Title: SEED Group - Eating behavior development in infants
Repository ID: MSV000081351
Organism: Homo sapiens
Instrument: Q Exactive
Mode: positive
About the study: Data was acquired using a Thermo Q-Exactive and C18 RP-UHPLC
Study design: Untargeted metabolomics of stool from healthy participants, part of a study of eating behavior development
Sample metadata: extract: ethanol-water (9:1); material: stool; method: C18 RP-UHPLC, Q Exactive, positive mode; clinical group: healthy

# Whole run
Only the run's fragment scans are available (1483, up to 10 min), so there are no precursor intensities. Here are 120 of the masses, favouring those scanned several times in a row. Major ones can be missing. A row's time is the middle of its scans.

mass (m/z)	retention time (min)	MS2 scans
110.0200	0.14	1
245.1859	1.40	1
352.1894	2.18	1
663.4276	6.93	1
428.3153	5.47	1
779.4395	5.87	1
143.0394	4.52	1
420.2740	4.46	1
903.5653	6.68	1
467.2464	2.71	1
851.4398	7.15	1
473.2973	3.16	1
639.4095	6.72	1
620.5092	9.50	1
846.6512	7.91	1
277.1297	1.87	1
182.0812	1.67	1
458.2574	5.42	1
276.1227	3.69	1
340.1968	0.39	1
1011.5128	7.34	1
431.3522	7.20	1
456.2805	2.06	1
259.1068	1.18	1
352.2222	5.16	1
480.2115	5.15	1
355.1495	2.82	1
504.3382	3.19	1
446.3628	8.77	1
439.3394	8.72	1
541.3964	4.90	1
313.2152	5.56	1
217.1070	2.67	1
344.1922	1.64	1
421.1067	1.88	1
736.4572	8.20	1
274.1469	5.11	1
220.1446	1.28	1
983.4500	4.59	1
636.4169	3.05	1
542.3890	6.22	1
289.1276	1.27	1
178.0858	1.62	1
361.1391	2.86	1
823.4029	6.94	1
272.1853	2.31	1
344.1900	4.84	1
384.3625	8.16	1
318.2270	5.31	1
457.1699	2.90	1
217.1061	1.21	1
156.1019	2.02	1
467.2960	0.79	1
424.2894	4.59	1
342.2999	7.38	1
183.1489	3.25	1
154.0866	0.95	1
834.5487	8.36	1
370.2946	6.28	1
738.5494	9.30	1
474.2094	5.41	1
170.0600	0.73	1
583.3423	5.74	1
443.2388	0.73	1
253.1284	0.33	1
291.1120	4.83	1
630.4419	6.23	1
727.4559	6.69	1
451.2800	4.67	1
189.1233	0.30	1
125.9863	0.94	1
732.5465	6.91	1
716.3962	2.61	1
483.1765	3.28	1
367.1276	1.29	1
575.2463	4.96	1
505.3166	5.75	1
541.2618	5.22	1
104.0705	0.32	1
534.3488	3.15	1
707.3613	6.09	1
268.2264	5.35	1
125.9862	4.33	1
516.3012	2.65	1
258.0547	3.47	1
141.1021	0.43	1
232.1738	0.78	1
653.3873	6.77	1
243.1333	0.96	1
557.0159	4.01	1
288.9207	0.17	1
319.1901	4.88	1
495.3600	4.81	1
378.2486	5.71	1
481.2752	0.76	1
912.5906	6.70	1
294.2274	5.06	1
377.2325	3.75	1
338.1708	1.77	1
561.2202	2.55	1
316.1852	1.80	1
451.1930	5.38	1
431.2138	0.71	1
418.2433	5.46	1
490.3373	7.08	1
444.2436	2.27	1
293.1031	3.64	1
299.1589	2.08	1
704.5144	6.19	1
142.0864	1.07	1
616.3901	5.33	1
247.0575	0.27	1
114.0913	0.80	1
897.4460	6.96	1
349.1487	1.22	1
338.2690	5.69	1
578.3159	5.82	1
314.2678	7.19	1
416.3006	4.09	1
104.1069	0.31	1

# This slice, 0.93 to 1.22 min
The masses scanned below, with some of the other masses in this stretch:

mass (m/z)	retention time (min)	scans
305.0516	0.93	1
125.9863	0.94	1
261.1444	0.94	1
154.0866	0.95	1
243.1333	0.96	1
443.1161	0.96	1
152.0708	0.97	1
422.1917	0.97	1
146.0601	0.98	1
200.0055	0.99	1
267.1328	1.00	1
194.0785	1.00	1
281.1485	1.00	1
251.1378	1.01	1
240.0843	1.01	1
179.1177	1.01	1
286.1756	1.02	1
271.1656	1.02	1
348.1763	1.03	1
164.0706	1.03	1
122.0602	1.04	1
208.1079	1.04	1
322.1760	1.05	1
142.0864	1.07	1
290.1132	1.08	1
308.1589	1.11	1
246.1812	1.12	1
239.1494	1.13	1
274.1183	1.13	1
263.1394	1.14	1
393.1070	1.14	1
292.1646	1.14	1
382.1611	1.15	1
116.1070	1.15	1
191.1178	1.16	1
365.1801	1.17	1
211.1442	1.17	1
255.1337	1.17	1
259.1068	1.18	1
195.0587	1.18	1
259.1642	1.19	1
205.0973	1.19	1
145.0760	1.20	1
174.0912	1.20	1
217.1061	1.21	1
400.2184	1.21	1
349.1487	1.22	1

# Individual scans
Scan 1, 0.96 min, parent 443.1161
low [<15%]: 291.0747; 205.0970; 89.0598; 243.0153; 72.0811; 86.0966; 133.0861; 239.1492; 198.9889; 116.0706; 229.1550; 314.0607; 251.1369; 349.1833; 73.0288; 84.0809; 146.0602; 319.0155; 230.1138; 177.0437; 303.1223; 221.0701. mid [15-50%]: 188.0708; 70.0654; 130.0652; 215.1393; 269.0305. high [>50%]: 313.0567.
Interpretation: Fragments with one fitting formula: 130.0652 C9H8N+, 116.0706 C5H10NO2+, 89.0598 C4H9O2+, 86.0966 C5H12N+, 84.0809 C5H10N+, 73.0288 C3H5O2+, 72.0811 C4H10N+, 70.0654 C4H8N+. Commonly read as 130.0652 (indole methylene), 70.0654 (proline immonium), though other structures fit.

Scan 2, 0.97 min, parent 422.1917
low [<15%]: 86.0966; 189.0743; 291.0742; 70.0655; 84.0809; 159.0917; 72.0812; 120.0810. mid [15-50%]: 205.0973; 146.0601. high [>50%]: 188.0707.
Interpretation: Tentative formulas, best first: C20H28N3O7+ 0.51. Top candidate: [M+H]+ of C20H27N3O7. Under C20H28N3O7+: fragment formulas: 205.0973 C11H13N2O2+, 188.0707 C11H10NO2+, 146.0601 C9H8NO+, 86.0966 C5H12N+, 84.0809 C5H10N+, 70.0655 C4H8N+.

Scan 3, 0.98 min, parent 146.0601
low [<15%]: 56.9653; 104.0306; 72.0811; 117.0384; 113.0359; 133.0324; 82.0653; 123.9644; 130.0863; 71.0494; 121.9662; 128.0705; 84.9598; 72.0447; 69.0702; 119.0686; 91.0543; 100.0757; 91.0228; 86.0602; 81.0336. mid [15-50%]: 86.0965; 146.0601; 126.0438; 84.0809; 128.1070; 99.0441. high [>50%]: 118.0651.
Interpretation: Ion formula C9H8NO+; adduct and structure open. Much of the strong signal is not assigned to this ion.

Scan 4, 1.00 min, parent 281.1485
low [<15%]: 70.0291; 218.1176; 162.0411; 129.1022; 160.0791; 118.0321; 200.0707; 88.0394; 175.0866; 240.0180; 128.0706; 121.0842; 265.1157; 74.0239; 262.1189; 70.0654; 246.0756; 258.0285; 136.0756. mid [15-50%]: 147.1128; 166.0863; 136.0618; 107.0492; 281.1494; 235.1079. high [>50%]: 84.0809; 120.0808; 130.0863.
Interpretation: Ion formula C14H21N2O4+; adduct and structure open. Likely class: Carboxylic acids and derivatives.
Annotated peaks:
  281.1494 C14H21N2O4+ precursor
  235.1079 C12H15N2O3+ (C2H6O lost)
  218.1176 C13H16NO2+ (CH5NO2 lost)
  200.0707 C12H10NO2+
  175.0866 C10H11N2O+
  166.0863 C9H12NO2+
  147.1128 C6H15N2O2+
  130.0863 C6H12NO2+
  129.1022 C6H13N2O+
  128.0706 C6H10NO2+
  120.0808 C8H10N+
  107.0492 C7H7O+
  88.0394 C3H6NO2+
  84.0809 C5H10N+
  74.0239 C2H4NO2+
  70.0291 C3H4NO+

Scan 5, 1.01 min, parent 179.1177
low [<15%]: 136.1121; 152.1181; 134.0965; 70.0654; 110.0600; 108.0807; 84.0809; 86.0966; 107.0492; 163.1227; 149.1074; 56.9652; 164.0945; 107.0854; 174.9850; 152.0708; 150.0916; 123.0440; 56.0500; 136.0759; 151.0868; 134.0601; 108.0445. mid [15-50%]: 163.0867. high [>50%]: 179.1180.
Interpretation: Ion formula C10H15N2O+; adduct and structure open.
Annotated peaks:
  179.1180 C10H15N2O+ precursor
  163.0867 C9H11N2O+ (CH4 lost)
  149.1074 C9H13N2+ (CH2O lost)
  136.1121 C9H14N+ (HNCO lost)
  134.0965 C9H12N+ (CH3NO lost)
  110.0600 C6H8NO+ (C4H7N lost)
  108.0807 C7H10N+ (C3H5NO lost)
  107.0854 C8H11+ (C2H4N2O lost)
  107.0492 C7H7O+ (C3H8N2 lost)
  86.0966 C5H12N+ (C5H3NO lost)
  84.0809 C5H10N+ (C5H5NO lost)
  70.0654 C4H8N+

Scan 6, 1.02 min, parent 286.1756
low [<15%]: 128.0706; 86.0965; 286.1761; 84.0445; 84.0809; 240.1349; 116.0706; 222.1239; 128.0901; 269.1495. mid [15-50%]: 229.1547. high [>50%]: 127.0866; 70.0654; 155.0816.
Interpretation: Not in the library, but it fragments like diprotin A (CCC(C)C(N)C(=O)N1CCCC1C(=O)NC(C(=O)O)C(C)CC) offset by -56.0626 = -C4H8. (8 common, 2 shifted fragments) Formula C13H23N3O4, [M+H]+. The formula is firmer than the structure.
Annotated peaks:
  286.1761 C13H24N3O4+ precursor
  229.1547 C11H21N2O3+ (C2H3NO lost)
  155.0816 C7H11N2O2+
  127.0866 C6H11N2O+
  116.0706 C5H10NO2+
  86.0965 C5H12N+
  84.0809 C5H10N+
  84.0445 C4H6NO+
  70.0654 C4H8N+

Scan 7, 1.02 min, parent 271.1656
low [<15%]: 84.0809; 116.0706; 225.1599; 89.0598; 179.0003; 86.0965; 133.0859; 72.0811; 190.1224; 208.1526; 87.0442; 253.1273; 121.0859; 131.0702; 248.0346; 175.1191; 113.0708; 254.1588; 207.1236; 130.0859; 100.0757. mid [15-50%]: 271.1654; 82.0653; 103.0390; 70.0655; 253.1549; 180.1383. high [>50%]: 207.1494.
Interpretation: Ion formula probably C13H23N2O4+.
Annotated peaks:
  271.1654 C13H23N2O4+ precursor
  253.1549 C13H21N2O3+ (H2O lost)
  225.1599 C12H21N2O2+ (CH2O2 lost)
  207.1494 C12H19N2O+ (CH2O2 + H2O lost)
  190.1224 C12H16NO+
  180.1383 C11H18NO+ (C2H5NO3 lost)
  131.0702 C6H11O3+
  121.0859 C5H13O3+
  116.0706 C5H10NO2+
  113.0708 C5H9N2O+
  103.0390 C4H7O3+
  89.0598 C4H9O2+
  87.0442 C4H7O2+
  86.0965 C5H12N+
  84.0809 C5H10N+
  82.0653 C5H8N+
  72.0811 C4H10N+
  70.0655 C4H8N+

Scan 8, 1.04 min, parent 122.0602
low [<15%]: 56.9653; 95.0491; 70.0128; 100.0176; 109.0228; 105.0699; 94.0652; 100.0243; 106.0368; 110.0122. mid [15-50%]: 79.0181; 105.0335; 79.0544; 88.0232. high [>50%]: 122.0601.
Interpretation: Ion formula C7H8NO+; adduct and structure open. Likely class: Benzene and substituted derivatives.
Annotated peaks:
  122.0601 C7H8NO+ precursor
  105.0335 C7H5O+ (NH3 lost)
  95.0491 C6H7O+ (HCN lost)
  94.0652 C6H8N+ (CO lost)
  79.0544 C6H7+ (HNCO lost)
  79.0181 C5H3O+ (C2H5N lost)

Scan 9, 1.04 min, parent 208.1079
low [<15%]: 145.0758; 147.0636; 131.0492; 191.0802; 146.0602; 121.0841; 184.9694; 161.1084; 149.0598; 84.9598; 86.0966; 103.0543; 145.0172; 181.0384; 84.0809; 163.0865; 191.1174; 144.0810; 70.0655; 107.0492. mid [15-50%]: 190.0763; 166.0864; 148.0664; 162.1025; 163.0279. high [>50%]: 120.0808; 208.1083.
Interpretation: Likely formula C10H13N3O2 ([M+H]+, ion C10H14N3O2+).
Annotated peaks:
  208.1083 C10H14N3O2+ precursor
  166.0864 C9H12NO2+ (CH2N2 lost)
  162.1025 C9H12N3+ (CH2O2 lost)
  149.0598 C9H9O2+ (CH5N3 lost)
  146.0602 C9H8NO+ (CH6N2O lost)
  145.0758 C9H9N2+ (CH5NO2 lost)
  131.0492 C9H7O+ (CH7N3O lost)
  120.0808 C8H10N+ (C2H4N2O2 lost)

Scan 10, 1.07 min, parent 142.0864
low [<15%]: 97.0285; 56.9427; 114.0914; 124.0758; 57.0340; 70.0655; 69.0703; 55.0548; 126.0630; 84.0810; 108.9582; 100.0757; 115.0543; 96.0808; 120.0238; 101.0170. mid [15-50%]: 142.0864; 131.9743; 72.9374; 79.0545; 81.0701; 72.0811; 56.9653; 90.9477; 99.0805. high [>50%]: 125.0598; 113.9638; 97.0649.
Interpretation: Ion formula C7H12NO2+; adduct and structure open.
Annotated peaks:
  142.0864 C7H12NO2+ precursor
  125.0598 C7H9O2+ (NH3 lost)
  124.0758 C7H10NO+ (H2O lost)
  114.0914 C6H12NO+ (CO lost)
  100.0757 C5H10NO+ (C2H2O lost)
  99.0805 C6H11O+ (HNCO lost)
  97.0649 C6H9O+ (CH3NO lost)
  97.0285 C5H5O2+ (C2H7N lost)
  96.0808 C6H10N+ (CH2O2 lost)
  84.0810 C5H10N+ (C2H2O2 lost)
  81.0701 C6H9+ (CH3NO2 lost)
  79.0545 C6H7+ (CH5NO2 lost)
  72.0811 C4H10N+ (C3H2O2 lost)
  70.0655 C4H8N+ (C3H4O2 lost)
  69.0703 C5H9+ (C2H3NO2 lost)
  57.0340 C3H5O+ (C4H7NO lost)
  55.0548 C4H7+ (C3H5NO2 lost)

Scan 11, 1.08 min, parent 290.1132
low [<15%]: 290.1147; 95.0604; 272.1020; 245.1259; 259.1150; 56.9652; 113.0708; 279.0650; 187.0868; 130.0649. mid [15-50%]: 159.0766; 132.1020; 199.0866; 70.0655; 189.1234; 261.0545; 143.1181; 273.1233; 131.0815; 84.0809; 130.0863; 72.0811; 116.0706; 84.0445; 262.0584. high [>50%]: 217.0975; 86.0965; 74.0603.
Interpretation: Ion formula probably C14H16N3O4+.
Annotated peaks:
  290.1147 C14H16N3O4+ precursor
  272.1020 C14H14N3O3+ (H2O lost)
  217.0975 C12H13N2O2+ (C2H3NO2 lost)
  199.0866 C12H11N2O+ (C2H5NO3 lost)
  187.0868 C11H11N2O+
  159.0766 C6H11N2O3+
  131.0815 C5H11N2O2+
  130.0863 C6H12NO2+
  130.0649 C9H8N+
  116.0706 C5H10NO2+
  113.0708 C5H9N2O+
  95.0604 C5H7N2+
  84.0809 C5H10N+
  84.0445 C4H6NO+
  74.0603 C3H8NO+
  72.0811 C4H10N+
  70.0655 C4H8N+

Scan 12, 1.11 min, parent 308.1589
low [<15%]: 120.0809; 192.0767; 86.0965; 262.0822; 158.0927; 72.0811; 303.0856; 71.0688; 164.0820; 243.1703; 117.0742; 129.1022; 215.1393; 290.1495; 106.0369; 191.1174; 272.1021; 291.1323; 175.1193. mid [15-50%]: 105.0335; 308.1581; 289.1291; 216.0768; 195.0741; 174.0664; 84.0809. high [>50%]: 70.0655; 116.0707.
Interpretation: Ion formula probably C15H22N3O4+. A better scan would help confirm this.
Annotated peaks:
  308.1581 C15H22N3O4+ precursor
  290.1495 C15H20N3O3+ (H2O lost)
  215.1393 C10H19N2O3+ (C5H3NO lost)
  192.0767 C9H10N3O2+
  191.1174 C11H15N2O+
  174.0664 C9H8N3O+
  164.0820 C8H10N3O+
  158.0927 C6H12N3O2+
  129.1022 C6H13N2O+
  120.0809 C8H10N+
  116.0707 C5H10NO2+
  105.0335 C7H5O+
  86.0965 C5H12N+
  84.0809 C5H10N+
  72.0811 C4H10N+
  70.0655 C4H8N+

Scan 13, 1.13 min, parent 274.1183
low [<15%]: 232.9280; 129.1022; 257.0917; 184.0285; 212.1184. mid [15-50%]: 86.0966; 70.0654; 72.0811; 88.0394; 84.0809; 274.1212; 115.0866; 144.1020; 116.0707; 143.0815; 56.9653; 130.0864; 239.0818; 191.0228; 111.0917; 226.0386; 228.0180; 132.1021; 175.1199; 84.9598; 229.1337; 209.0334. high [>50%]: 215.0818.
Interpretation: Ion formula probably C14H16N3O3+.
Annotated peaks:
  274.1212 C14H16N3O3+ precursor
  257.0917 C14H13N2O3+ (NH3 lost)
  239.0818 C14H11N2O2+ (H2O + NH3 lost)
  215.0818 C12H11N2O2+ (C2H5NO lost)
  212.1184 C13H14N3+ (CH2O3 lost)
  143.0815 C6H11N2O2+
  130.0864 C6H12NO2+
  116.0707 C5H10NO2+
  115.0866 C5H11N2O+
  111.0917 C6H11N2+
  88.0394 C3H6NO2+
  84.0809 C5H10N+
  72.0811 C4H10N+
  70.0654 C4H8N+

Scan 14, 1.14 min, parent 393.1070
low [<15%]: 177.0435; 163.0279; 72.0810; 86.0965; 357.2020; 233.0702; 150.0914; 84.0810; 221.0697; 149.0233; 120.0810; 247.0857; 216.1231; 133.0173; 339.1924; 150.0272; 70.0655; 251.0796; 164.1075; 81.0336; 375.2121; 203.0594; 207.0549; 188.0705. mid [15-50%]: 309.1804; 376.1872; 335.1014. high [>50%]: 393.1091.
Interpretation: Fragments with one fitting formula: 164.1075 C10H14NO+, 150.0914 C9H12NO+, 120.0810 C8H10N+, 86.0965 C5H12N+, 84.0810 C5H10N+, 81.0336 C5H5O+, 72.0810 C4H10N+, 70.0655 C4H8N+. Commonly read as 120.0810 (phenylalanine immonium), 86.0965 (leucine or isoleucine immonium), 84.0810 (lysine or pipecolate immonium), though other structures fit.

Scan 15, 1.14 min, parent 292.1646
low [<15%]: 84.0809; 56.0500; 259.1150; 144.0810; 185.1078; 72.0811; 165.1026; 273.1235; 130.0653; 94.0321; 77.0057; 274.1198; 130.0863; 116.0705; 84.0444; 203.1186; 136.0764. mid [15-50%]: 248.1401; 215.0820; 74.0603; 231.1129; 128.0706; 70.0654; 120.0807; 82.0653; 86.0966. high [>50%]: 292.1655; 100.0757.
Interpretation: Ion formula probably C15H22N3O3+.
Annotated peaks:
  292.1655 C15H22N3O3+ precursor
  248.1401 C13H18N3O2+ (C2H4O lost)
  231.1129 C13H15N2O2+ (C2H7NO lost)
  215.0820 C12H11N2O2+
  203.1186 C12H15N2O+ (C3H7NO2 lost)
  185.1078 C12H13N2+
  165.1026 C9H13N2O+
  144.0810 C10H10N+
  136.0764 C8H10NO+
  130.0863 C6H12NO2+
  130.0653 C9H8N+
  128.0706 C6H10NO2+
  120.0807 C8H10N+
  116.0705 C5H10NO2+
  100.0757 C5H10NO+
  86.0966 C5H12N+
  84.0809 C5H10N+
  84.0444 C4H6NO+
  82.0653 C5H8N+
  74.0603 C3H8NO+
  72.0811 C4H10N+
  70.0654 C4H8N+
  56.0500 C3H6N+

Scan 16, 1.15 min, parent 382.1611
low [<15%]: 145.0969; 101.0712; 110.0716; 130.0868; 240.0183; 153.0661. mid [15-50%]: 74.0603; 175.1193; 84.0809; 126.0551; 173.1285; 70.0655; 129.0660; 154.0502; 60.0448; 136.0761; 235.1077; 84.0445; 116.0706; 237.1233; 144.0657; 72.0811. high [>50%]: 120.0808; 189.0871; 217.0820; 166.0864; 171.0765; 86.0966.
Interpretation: Likely formula C17H23N3O7 ([M+H]+, ion C17H24N3O7+).
Structure candidates for C17H23N3O7 [M+H]+, most likely first:
  Thr-Asp-Phe, CC(O)C(N)C(=O)NC(CC(=O)O)C(=O)NC(Cc1ccccc1)C(=O)O: 0.11
  Asp-Thr-Phe, CC(O)C(NC(=O)C(N)CC(=O)O)C(=O)NC(Cc1ccccc1)C(=O)O: 0.07
  Glu-Ser-Phe, NC(CCC(=O)O)C(=O)NC(CO)C(=O)NC(Cc1ccccc1)C(=O)O: 0.03
  none of these: 0.79
Annotated peaks:
  237.1233 C12H17N2O3+
  235.1077 C12H15N2O3+
  217.0820 C8H13N2O5+
  189.0871 C7H13N2O4+
  173.1285 C8H17N2O2+
  171.0765 C7H11N2O3+
  166.0864 C9H12NO2+
  154.0502 C7H8NO3+
  153.0661 C7H9N2O2+
  145.0969 C6H13N2O2+
  144.0657 C6H10NO3+
  136.0761 C8H10NO+
  130.0868 C6H12NO2+
  129.0660 C5H9N2O2+
  126.0551 C6H8NO2+
  120.0808 C8H10N+
  116.0706 C5H10NO2+
  110.0716 C5H8N3+
  101.0712 C4H9N2O+
  86.0966 C5H12N+
  84.0809 C5H10N+
  84.0445 C4H6NO+
  74.0603 C3H8NO+
  72.0811 C4H10N+
  70.0655 C4H8N+
  60.0448 C2H6NO+

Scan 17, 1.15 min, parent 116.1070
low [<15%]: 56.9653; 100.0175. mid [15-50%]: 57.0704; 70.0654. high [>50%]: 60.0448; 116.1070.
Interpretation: Ion formula C6H14NO+; adduct and structure open. Likely class: Carboxylic acids and derivatives.
Annotated peaks:
  116.1070 C6H14NO+ precursor
  70.0654 C4H8N+ (C2H6O lost)
  60.0448 C2H6NO+ (C4H8 lost)
  57.0704 C4H9+ (C2H5NO lost)

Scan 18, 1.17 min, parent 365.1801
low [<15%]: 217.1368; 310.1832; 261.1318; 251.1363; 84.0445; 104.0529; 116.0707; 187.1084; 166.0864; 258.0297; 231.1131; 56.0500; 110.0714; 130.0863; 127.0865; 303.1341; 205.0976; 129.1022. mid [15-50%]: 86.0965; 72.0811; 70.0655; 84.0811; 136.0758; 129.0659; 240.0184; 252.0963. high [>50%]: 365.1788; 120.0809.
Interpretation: Fragments with one fitting formula: 136.0758 C8H10NO+, 130.0863 C6H12NO2+, 129.0659 C5H9N2O2+, 120.0809 C8H10N+, 116.0707 C5H10NO2+, 86.0965 C5H12N+, 84.0811 C5H10N+, 84.0445 C4H6NO+, 72.0811 C4H10N+, 70.0655 C4H8N+, 56.0500 C3H6N+. Commonly read as 136.0758 (tyrosine immonium), 120.0809 (phenylalanine immonium), 86.0965 (leucine or isoleucine immonium), though other structures fit.

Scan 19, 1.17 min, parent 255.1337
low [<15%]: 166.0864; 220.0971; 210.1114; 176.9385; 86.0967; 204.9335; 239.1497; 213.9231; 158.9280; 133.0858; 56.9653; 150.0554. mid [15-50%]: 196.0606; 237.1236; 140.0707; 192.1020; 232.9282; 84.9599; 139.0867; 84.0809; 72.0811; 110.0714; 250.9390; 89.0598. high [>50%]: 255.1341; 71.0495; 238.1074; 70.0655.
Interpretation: Likely formula C12H18N2O4 ([M+H]+, ion C12H19N2O4+).
Annotated peaks:
  255.1341 C12H19N2O4+ precursor
  238.1074 C12H16NO4+ (NH3 lost)
  237.1236 C12H17N2O3+ (H2O lost)
  220.0971 C12H14NO3+ (H2O + NH3 lost)
  210.1114 C11H16NO3+ (CH3NO lost)
  196.0606 C9H10NO4+ (C3H9N lost)
  192.1020 C11H14NO2+ (CH5NO2 lost)
  166.0864 C9H12NO2+ (C3H7NO2 lost)
  150.0554 C8H8NO2+
  140.0707 C7H10NO2+
  139.0867 C7H11N2O+
  89.0598 C4H9O2+
  86.0967 C5H12N+
  84.0809 C5H10N+
  72.0811 C4H10N+
  71.0495 C4H7O+
  70.0655 C4H8N+

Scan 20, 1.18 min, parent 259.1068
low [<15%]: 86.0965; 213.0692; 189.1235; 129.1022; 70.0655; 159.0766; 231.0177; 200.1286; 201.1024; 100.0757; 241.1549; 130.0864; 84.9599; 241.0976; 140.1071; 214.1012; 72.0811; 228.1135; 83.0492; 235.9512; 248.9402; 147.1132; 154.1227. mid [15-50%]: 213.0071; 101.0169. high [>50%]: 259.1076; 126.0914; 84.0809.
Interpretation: Tentative formulas, best first: C14H15N2O3+ 0.61. Top candidate: [M+H]+ of C14H14N2O3. Under C14H15N2O3+: peaks explained: 241.0976 C14H13N2O2+, 201.1024 C12H13N2O+, 159.0766 C6H11N2O3+, 100.0757 C5H10NO+, 84.0809 C5H10N+, 83.0492 C5H7O+, 72.0811 C4H10N+, 70.0655 C4H8N+.

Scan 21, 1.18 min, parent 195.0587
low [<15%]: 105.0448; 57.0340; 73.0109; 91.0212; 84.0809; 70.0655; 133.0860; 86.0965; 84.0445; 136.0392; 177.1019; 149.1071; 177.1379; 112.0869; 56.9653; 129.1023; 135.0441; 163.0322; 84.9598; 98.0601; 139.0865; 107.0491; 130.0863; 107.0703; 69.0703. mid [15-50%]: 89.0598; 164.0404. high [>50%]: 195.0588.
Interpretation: Fragments with one fitting formula: 105.0448 C6H5N2+, 84.0445 C4H6NO+, 70.0655 C4H8N+, 69.0703 C5H9+, 57.0340 C3H5O+. Commonly read as 84.0445 (glutamate or glutamine fragment), 70.0655 (proline immonium), though other structures fit.

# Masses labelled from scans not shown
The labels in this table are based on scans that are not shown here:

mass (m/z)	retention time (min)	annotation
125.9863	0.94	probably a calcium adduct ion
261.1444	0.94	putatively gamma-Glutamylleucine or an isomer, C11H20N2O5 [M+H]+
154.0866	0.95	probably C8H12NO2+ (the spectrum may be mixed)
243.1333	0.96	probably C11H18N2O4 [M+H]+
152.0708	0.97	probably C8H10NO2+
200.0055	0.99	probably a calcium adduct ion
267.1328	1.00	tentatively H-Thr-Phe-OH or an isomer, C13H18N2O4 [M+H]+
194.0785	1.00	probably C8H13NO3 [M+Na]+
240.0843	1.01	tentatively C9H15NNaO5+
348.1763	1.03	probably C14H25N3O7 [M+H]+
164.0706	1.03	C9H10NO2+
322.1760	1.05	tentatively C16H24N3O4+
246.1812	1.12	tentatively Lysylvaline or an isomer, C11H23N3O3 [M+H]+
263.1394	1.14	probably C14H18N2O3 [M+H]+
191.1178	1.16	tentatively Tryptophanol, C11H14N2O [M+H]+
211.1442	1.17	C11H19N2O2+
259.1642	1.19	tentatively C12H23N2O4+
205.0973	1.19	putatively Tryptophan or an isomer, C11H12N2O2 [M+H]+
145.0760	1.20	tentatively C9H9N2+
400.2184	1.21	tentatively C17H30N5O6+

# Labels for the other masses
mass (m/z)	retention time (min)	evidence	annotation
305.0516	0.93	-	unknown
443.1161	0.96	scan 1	unknown
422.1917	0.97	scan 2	unknown
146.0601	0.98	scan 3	probably C9H8NO+ (the spectrum may be mixed)
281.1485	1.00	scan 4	C14H21N2O4+
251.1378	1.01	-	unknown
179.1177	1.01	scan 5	C10H15N2O+
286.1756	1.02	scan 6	probably C13H23N3O4 [M+H]+
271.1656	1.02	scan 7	tentatively C13H23N2O4+
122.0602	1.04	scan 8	C7H8NO+
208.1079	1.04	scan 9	probably C10H13N3O2 [M+H]+
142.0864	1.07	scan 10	C7H12NO2+
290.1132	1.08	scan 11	tentatively C14H16N3O4+
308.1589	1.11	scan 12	tentatively C15H22N3O4+
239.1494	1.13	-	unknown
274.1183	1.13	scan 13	tentatively C14H16N3O3+
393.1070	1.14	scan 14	unknown
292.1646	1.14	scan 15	tentatively C15H22N3O3+
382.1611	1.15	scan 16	probably C17H23N3O7 [M+H]+
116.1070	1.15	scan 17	C6H14NO+
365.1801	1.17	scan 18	unknown
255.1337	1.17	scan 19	probably C12H18N2O4 [M+H]+
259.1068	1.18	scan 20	unknown
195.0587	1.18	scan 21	unknown
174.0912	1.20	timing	probably [M+H-NH3]+ of the molecule that gives 191.1178 (tentatively Tryptophanol)
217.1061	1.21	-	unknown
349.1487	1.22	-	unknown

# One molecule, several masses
- At 1.16 min, 2 masses probably come from one molecule, tentatively Tryptophanol (C11H14N2O): 191.1178 [M+H]+ and 174.0912 [M+H-NH3]+.